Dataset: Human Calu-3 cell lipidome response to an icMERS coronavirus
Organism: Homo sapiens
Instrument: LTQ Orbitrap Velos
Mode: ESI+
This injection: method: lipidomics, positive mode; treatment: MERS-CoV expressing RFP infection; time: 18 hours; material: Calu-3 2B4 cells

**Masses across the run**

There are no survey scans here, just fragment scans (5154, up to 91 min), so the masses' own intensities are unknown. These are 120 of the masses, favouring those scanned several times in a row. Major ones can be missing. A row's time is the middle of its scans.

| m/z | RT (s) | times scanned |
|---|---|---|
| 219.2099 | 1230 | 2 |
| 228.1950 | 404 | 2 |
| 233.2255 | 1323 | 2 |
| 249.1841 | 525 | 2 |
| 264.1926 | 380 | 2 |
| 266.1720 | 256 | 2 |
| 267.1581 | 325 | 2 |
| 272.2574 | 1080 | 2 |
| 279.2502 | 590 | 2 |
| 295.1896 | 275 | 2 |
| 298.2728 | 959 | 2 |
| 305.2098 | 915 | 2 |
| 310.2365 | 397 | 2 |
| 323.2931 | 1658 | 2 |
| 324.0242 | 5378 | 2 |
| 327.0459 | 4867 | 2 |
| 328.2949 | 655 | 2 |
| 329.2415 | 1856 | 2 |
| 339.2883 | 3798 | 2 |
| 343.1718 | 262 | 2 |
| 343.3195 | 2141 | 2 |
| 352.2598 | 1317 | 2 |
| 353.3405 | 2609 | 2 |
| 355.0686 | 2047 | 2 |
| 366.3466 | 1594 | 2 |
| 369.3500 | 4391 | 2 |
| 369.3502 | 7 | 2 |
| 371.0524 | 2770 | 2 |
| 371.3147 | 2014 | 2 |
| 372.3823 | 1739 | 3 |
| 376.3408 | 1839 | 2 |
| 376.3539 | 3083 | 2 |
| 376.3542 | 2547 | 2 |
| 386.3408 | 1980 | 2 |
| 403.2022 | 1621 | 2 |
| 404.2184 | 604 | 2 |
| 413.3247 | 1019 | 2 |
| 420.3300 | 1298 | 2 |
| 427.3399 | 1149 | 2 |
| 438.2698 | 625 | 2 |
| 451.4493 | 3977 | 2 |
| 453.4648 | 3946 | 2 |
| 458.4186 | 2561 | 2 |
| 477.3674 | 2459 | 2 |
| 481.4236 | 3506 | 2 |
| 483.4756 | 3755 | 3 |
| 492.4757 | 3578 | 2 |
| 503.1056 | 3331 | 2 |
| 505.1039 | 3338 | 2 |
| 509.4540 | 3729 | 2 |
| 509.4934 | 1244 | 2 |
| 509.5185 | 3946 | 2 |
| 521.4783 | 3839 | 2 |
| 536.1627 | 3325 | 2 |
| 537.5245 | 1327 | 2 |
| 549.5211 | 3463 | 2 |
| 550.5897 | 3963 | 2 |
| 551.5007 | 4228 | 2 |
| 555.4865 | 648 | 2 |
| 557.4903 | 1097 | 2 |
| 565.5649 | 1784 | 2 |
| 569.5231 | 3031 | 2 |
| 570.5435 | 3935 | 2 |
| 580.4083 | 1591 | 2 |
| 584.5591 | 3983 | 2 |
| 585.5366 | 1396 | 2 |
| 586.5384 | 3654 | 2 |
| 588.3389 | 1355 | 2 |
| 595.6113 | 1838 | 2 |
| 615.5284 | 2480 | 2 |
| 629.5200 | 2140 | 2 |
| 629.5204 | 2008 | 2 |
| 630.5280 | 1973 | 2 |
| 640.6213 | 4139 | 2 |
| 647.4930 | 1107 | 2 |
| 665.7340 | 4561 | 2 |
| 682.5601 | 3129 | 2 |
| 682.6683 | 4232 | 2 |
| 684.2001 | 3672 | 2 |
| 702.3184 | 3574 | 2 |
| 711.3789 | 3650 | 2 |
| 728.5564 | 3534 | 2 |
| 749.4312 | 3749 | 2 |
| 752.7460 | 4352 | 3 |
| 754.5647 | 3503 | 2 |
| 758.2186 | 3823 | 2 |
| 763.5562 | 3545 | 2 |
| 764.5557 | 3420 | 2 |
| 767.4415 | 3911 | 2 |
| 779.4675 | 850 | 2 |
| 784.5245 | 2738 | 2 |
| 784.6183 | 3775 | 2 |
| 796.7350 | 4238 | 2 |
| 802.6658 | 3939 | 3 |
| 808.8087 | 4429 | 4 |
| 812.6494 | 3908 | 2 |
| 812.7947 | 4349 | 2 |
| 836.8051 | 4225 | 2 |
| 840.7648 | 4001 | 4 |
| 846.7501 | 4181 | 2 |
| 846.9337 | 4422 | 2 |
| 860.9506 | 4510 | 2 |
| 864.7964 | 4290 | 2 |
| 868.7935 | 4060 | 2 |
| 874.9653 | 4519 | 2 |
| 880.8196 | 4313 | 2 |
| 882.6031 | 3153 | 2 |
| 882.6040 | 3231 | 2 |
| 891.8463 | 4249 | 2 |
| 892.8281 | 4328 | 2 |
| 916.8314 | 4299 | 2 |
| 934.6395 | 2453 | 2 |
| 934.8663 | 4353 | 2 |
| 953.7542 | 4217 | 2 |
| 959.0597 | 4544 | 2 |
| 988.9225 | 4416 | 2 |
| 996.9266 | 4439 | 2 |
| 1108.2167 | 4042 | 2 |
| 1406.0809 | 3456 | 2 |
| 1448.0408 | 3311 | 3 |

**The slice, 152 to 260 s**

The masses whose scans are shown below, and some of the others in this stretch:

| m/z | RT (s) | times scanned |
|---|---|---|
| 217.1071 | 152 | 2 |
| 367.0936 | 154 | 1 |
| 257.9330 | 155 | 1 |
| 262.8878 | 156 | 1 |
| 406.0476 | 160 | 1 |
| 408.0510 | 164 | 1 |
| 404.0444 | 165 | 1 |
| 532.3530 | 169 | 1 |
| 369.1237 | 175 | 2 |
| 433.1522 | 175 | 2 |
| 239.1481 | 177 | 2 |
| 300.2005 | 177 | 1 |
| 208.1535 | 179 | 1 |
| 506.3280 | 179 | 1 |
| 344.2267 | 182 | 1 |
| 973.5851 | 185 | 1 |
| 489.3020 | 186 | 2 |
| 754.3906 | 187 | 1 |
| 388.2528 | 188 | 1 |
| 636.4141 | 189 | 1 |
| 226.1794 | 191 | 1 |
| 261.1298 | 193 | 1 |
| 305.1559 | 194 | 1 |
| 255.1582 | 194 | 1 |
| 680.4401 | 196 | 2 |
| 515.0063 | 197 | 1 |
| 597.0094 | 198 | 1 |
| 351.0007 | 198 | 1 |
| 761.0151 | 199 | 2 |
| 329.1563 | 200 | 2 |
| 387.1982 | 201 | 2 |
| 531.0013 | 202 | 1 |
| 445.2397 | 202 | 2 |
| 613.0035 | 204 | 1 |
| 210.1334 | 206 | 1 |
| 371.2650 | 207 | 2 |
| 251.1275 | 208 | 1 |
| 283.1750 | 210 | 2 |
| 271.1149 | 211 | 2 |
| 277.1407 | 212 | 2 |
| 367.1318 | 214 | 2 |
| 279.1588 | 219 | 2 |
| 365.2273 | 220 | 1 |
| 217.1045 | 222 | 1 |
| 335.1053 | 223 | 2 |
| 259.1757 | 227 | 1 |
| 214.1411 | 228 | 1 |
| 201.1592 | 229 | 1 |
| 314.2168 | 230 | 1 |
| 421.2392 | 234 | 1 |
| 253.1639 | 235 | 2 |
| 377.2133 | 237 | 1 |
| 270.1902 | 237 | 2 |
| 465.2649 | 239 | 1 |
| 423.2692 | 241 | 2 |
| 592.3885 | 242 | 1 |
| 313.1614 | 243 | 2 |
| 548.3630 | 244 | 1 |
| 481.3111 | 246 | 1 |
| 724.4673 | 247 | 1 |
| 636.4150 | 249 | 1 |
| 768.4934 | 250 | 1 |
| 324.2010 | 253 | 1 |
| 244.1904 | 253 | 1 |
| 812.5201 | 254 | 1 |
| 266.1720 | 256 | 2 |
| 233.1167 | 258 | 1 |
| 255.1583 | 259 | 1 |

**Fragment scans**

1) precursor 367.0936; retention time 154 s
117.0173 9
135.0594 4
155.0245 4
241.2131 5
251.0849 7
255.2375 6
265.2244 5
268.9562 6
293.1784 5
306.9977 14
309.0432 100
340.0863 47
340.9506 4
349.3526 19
Ranked ion formulas (unconfirmed): C16H19N2O6S+ 0.17.

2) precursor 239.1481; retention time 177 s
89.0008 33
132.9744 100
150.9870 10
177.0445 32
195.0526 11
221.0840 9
Composition C10H23O6+; not identified further. A better scan would help confirm this. Some main peaks are unassigned, so the spectrum may be mixed.

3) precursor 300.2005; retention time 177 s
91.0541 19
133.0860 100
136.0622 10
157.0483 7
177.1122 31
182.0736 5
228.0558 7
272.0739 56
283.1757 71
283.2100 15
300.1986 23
[M+NH4]+ of C12H26O7: Hexaethylene glycol, OCCOCCOCCOCCOCCOCCO. A better scan would help confirm this. (p = 0.90).
Chance of each structure for C12H26O7 [M+NH4]+:
  Hexaethylene glycol, OCCOCCOCCOCCOCCOCCO, p=0.90
  not listed, p=0.10
Assigned peaks:
  m/z 91.0541 C7H7+
  m/z 133.0860 C6H13O3+ from *CCOCCOCCO
  m/z 283.1757 C12H27O7+
  m/z 300.1986 C12H30NO7+ precursor

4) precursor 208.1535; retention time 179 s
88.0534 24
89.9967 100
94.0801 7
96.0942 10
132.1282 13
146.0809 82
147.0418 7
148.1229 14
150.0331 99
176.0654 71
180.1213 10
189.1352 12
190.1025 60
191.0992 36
Ion formula probably C9H22NO4+. A better scan would help confirm this. Some main peaks are unassigned, so the spectrum may be mixed.

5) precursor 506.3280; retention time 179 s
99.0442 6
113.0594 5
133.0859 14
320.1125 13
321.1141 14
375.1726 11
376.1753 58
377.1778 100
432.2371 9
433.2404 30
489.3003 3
Low-mass fragments fit 133.0859 C6H13O3+, 99.0442 C5H7O2+.

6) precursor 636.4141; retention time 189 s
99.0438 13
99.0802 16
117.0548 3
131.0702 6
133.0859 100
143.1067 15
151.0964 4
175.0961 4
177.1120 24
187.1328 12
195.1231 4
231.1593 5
Ion formula probably C28H62NO14+. (p = 0.64).
Chance of each structure for C28H58O14 [M+NH4]+:
  OCCOCCOCCOCCOCCOCCOCCCCOCCOCCOCCOCCOCCOCCO (in silico), p=0.08
  OCCOCCOCCOCCOCCOCCCCOCCOCCOCCOCCOCCOCCOCCO (in silico), p=0.03
  not listed, p=0.89
Assigned peaks:
  m/z 99.0438 C5H7O2+
  m/z 99.0802 C6H11O+
  m/z 131.0702 C6H11O3+
  m/z 133.0859 C6H13O3+
  m/z 143.1067 C8H15O2+
  m/z 177.1120 C8H17O4+
  m/z 187.1328 C10H19O3+
  m/z 231.1593 C12H23O4+

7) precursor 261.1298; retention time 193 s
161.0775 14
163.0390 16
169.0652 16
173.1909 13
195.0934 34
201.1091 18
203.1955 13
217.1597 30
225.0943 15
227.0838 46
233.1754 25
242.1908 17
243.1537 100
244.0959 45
Composition C10H22NaO6+; not identified further. Another ion of the same compound would help confirm this. Some main peaks are unassigned, so the spectrum may be mixed.

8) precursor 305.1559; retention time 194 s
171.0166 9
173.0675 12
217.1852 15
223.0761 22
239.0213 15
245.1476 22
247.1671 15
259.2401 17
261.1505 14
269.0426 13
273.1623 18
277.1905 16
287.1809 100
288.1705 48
Composition C12H26NaO7+; not identified further. Another ion of the same compound would help confirm this. Some main peaks are unassigned, so the spectrum may be mixed.

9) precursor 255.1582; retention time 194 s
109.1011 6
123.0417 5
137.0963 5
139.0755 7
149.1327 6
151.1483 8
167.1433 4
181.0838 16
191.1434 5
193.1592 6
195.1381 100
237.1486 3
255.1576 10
C14H23O4+; most likely C14H22O4 as [M+H]+. No structure assigned. (p = 0.86).
Assigned peaks:
  m/z 109.1011 C8H13+
  m/z 137.0963 C9H13O+
  m/z 139.0755 C8H11O2+
  m/z 149.1327 C11H17+
  m/z 151.1483 C11H19+
  m/z 167.1433 C11H19O+
  m/z 191.1434 C13H19O+
  m/z 193.1592 C13H21O+
  m/z 195.1381 C12H19O2+
  m/z 255.1576 C14H23O4+ precursor

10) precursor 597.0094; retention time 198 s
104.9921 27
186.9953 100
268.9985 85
Reads as salt cluster ion (C14H21O14Na8+). (p = 0.94)

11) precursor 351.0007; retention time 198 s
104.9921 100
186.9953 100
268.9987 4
Reads as salt cluster ion (C8H12O8Na5+). (p = 0.97)

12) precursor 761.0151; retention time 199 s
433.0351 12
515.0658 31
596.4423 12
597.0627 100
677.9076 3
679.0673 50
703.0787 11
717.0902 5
Reads as salt cluster ion (C18H27O18Na10+). A better scan would help confirm this. (p = 0.84)

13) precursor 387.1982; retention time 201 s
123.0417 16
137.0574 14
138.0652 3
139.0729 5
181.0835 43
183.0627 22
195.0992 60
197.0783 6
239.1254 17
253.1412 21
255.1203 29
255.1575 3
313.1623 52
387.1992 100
C17H32NaO8+; most likely C17H32O8 as [M+Na]+. No structure assigned. (p = 0.86).
Assigned peaks:
  m/z 123.0417 C5H8NaO2+
  m/z 137.0574 C6H10NaO2+
  m/z 139.0729 C6H12NaO2+
  m/z 181.0835 C8H14NaO3+
  m/z 183.0627 C7H12NaO4+
  m/z 195.0992 C9H16NaO3+
  m/z 197.0783 C8H14NaO4+
  m/z 239.1254 C11H20NaO4+
  m/z 253.1412 C12H22NaO4+
  m/z 255.1203 C11H20NaO5+
  m/z 255.1575 C12H24NaO4+
  m/z 313.1623 C14H26NaO6+
  m/z 387.1992 C17H32NaO8+ precursor

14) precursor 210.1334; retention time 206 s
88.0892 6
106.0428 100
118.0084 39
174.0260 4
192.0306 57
Ion formula probably C8H20NO5+. A better scan would help confirm this. Some main peaks are unassigned, so the spectrum may be mixed.

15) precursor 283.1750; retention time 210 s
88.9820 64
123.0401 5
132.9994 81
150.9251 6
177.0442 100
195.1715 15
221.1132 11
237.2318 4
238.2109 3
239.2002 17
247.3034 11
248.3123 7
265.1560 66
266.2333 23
Composition C12H27O7+; not identified further. A better scan would help confirm this. Some main peaks are unassigned, so the spectrum may be mixed.

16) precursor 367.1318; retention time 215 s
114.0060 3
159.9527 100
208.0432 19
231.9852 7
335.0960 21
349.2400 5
Composition C17H23N2O5S+; not identified further. A better scan would help confirm this. Some main peaks are unassigned, so the spectrum may be mixed.

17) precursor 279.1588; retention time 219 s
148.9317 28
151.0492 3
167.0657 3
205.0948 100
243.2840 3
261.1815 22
Ion formula probably C16H23O4+. A better scan would help confirm this. Some main peaks are unassigned, so the spectrum may be mixed.

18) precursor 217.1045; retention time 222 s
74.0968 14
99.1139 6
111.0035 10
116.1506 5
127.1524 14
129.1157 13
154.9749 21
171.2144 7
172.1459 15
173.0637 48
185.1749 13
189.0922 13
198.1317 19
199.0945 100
Ion formula probably C9H14N4NaO+. A better scan would help confirm this. Some main peaks are unassigned, so the spectrum may be mixed.

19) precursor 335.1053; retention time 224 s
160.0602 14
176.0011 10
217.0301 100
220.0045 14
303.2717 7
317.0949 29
Composition C16H19N2O4S+; not identified further. A better scan would help confirm this.

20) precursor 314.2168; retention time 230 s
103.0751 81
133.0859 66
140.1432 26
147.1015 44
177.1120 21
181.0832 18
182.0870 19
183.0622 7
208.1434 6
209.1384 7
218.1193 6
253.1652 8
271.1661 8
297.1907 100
Composition C13H32NO7+; not identified further. (p = 0.97).
Assigned peaks:
  m/z 103.0751 C5H11O2+
  m/z 133.0859 C6H13O3+
  m/z 147.1015 C7H15O3+
  m/z 209.1384 C9H21O5+
  m/z 253.1652 C11H25O6+
  m/z 297.1907 C13H29O7+

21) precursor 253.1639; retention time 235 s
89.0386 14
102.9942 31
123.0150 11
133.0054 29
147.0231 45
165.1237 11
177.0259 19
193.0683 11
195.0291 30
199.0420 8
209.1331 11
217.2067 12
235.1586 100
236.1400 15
Composition C11H25O6+; not identified further. A better scan would help confirm this. Some main peaks are unassigned, so the spectrum may be mixed.

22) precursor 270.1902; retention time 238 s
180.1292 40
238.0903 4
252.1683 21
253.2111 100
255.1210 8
Ion formula probably C11H28NO6+. Another ion of the same compound would help confirm this. Some main peaks are unassigned, so the spectrum may be mixed.

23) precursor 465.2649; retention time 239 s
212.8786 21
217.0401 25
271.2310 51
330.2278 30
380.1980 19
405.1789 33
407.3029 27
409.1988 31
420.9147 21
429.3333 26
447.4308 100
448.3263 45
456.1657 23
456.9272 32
Ion formula probably C20H42NaO10+. Another ion of the same compound would help confirm this.

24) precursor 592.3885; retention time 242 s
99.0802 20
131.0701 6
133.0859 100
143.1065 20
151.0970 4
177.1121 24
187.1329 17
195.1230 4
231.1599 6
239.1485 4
Ion formula probably C26H58NO13+. (p = 0.62).
Chance of each structure for C26H54O13 [M+NH4]+:
  OCCOCCOCCOCCOCCOCCCCOCCOCCOCCOCCOCCOCCO, p=0.13
  not listed, p=0.87
Assigned peaks:
  m/z 99.0802 C6H11O+
  m/z 131.0701 C6H11O3+
  m/z 133.0859 C6H13O3+
  m/z 143.1065 C8H15O2+
  m/z 151.0970 C6H15O4+
  m/z 177.1121 C8H17O4+
  m/z 187.1329 C10H19O3+
  m/z 195.1230 C8H19O5+
  m/z 231.1599 C12H23O4+
  m/z 239.1485 C10H23O6+

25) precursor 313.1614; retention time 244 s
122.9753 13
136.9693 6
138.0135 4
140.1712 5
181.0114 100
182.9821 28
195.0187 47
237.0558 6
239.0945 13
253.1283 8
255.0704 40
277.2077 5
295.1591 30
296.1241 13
Ion formula probably C14H26NaO6+. A better scan would help confirm this. Some main peaks are unassigned, so the spectrum may be mixed.

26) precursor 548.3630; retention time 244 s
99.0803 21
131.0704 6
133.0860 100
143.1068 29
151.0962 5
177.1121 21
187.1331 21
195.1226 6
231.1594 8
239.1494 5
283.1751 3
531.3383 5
C24H54NO12+; most likely C24H50O12 as [M+NH4]+. No structure assigned. (p = 0.82).
Assigned peaks:
  m/z 99.0803 C6H11O+
  m/z 131.0704 C6H11O3+
  m/z 133.0860 C6H13O3+
  m/z 143.1068 C8H15O2+
  m/z 151.0962 C6H15O4+
  m/z 177.1121 C8H17O4+
  m/z 187.1331 C10H19O3+
  m/z 195.1226 C8H19O5+
  m/z 231.1594 C12H23O4+
  m/z 239.1494 C10H23O6+
  m/z 531.3383 C24H51O12+

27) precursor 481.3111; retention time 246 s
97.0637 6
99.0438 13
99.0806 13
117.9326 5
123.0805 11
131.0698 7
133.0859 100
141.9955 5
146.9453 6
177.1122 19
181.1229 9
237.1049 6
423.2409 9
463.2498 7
Low-mass fragments fit 133.0859 C6H13O3+, 123.0805 C8H11O+, 99.0806 C6H11O+. Ranked ion formulas (unconfirmed): C25H46NaO7+ 0.25.

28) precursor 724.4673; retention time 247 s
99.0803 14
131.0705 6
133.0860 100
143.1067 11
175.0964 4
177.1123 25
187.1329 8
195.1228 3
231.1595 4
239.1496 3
Ion formula probably C32H70NO16+. (p = 0.65).
Chance of each structure for C32H66O16 [M+NH4]+:
  OCCOCCOCCOCCOCCOCCOCCOCCCCOCCOCCOCCOCCOCCOCCOCCO (in silico), p=0.16
  not listed, p=0.84
Assigned peaks:
  m/z 99.0803 C6H11O+
  m/z 131.0705 C6H11O3+
  m/z 133.0860 C6H13O3+
  m/z 143.1067 C8H15O2+
  m/z 177.1123 C8H17O4+
  m/z 187.1329 C10H19O3+

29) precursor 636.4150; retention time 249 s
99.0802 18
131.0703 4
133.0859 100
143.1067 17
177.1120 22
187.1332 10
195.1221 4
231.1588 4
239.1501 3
Ion formula probably C28H62NO14+. (p = 0.64).
Chance of each structure for C28H58O14 [M+NH4]+:
  OCCOCCOCCOCCOCCOCCOCCCCOCCOCCOCCOCCOCCOCCO (in silico), p=0.08
  OCCOCCOCCOCCOCCOCCCCOCCOCCOCCOCCOCCOCCOCCO (in silico), p=0.03
  not listed, p=0.89
Assigned peaks:
  m/z 99.0802 C6H11O+
  m/z 131.0703 C6H11O3+
  m/z 133.0859 C6H13O3+
  m/z 143.1067 C8H15O2+
  m/z 177.1120 C8H17O4+
  m/z 187.1332 C10H19O3+
  m/z 195.1221 C8H19O5+
  m/z 231.1588 C12H23O4+

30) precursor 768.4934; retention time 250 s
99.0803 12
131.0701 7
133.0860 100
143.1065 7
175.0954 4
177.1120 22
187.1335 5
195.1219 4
Low-mass fragments fit 133.0860 C6H13O3+, 99.0803 C6H11O+.

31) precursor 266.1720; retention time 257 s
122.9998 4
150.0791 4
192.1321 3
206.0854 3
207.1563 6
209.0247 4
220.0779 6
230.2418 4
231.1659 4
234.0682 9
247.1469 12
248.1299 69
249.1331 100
Ion formula probably C13H25NNaO3+. Another ion of the same compound would help confirm this.

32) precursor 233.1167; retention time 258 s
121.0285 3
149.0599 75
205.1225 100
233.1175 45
Tentatively 5-(4-ethoxyphenyl)-3-methyl-5-oxopentanoic acid, CCOc1ccc(C(=O)CC(C)CC(=O)O)cc1 or a related isomer (C14H18O4, [M+H-H2O]+). (p = 0.52). Likely class: Organooxygen compounds.
Chance of each structure for C14H18O4 [M+H-H2O]+:
  5-(4-ethoxyphenyl)-3-methyl-5-oxopentanoic acid, CCOc1ccc(C(=O)CC(C)CC(=O)O)cc1, p=0.38
  not listed, p=0.62
Assigned peaks:
  m/z 149.0599 C9H9O2+
  m/z 205.1225 C13H17O2+
  m/z 233.1175 C14H17O3+ precursor

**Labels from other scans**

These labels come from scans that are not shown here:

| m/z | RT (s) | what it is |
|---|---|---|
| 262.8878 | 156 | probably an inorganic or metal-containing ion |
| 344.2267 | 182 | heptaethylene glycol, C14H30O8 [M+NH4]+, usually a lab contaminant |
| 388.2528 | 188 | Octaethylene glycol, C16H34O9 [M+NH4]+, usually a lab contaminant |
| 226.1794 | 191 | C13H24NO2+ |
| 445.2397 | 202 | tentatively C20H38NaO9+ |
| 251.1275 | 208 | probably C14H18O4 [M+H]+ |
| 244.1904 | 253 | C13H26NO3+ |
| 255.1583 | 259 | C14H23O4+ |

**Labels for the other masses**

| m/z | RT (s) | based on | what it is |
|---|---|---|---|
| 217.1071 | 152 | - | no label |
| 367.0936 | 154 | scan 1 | no label |
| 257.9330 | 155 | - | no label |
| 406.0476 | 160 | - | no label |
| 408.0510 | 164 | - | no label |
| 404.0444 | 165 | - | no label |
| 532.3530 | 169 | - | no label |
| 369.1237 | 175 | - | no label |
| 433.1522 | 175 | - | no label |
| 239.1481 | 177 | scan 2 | probably C10H23O6+ (the spectrum may be mixed) |
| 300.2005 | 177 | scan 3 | likely Hexaethylene glycol, C12H26O7 [M+NH4]+, usually a lab contaminant |
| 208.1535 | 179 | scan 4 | tentatively C9H22NO4+ (the spectrum may be mixed) |
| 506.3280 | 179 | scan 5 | no label |
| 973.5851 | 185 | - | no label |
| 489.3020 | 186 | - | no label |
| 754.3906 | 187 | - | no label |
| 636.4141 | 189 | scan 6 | tentatively C28H62NO14+ |
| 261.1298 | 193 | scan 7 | probably C10H22NaO6+ (the spectrum may be mixed) |
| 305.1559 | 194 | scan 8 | probably C12H26NaO7+ (the spectrum may be mixed) |
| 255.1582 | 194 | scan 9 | probably C14H22O4 [M+H]+ |
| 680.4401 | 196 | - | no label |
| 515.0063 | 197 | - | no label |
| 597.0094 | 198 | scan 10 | probably a salt cluster ion |
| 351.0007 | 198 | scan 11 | probably a salt cluster ion |
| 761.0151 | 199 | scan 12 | probably a salt cluster ion |
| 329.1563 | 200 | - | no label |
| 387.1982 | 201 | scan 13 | probably C17H32O8 [M+Na]+ |
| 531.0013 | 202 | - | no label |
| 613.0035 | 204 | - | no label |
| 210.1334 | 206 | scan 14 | tentatively C8H20NO5+ (the spectrum may be mixed) |
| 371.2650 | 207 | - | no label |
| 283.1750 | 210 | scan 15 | probably C12H27O7+ (the spectrum may be mixed) |
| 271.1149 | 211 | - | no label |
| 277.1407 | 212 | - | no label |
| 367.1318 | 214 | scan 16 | probably C17H23N2O5S+ (the spectrum may be mixed) |
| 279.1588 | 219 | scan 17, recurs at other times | tentatively C16H23O4+ (the spectrum may be mixed) (perhaps background, or a peak's tail) |
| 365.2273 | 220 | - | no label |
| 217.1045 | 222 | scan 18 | tentatively C9H14N4NaO+ (the spectrum may be mixed) |
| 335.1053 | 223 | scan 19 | probably C16H19N2O4S+ |
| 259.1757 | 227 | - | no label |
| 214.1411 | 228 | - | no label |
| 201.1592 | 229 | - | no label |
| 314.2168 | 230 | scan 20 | C13H32NO7+ |
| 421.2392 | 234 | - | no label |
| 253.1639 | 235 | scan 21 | probably C11H25O6+ (the spectrum may be mixed) |
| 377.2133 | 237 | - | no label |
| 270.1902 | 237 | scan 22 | tentatively C11H28NO6+ (the spectrum may be mixed) |
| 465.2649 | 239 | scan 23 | tentatively C20H42NaO10+ |
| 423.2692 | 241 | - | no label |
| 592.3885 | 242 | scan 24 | tentatively C26H58NO13+ |
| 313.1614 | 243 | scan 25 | tentatively C14H26NaO6+ (the spectrum may be mixed) |
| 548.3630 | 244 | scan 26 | probably C24H50O12 [M+NH4]+ |
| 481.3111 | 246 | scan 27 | no label |
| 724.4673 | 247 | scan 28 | tentatively C32H70NO16+ |
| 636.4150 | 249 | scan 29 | tentatively C28H62NO14+ |
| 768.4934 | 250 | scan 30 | no label |
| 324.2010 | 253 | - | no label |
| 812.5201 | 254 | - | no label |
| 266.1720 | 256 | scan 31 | tentatively C13H25NNaO3+ |
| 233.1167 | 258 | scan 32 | tentatively 5-(4-ethoxyphenyl)-3-methyl-5-oxopentanoic acid or an isomer, C14H18O4 [M+H-H2O]+ |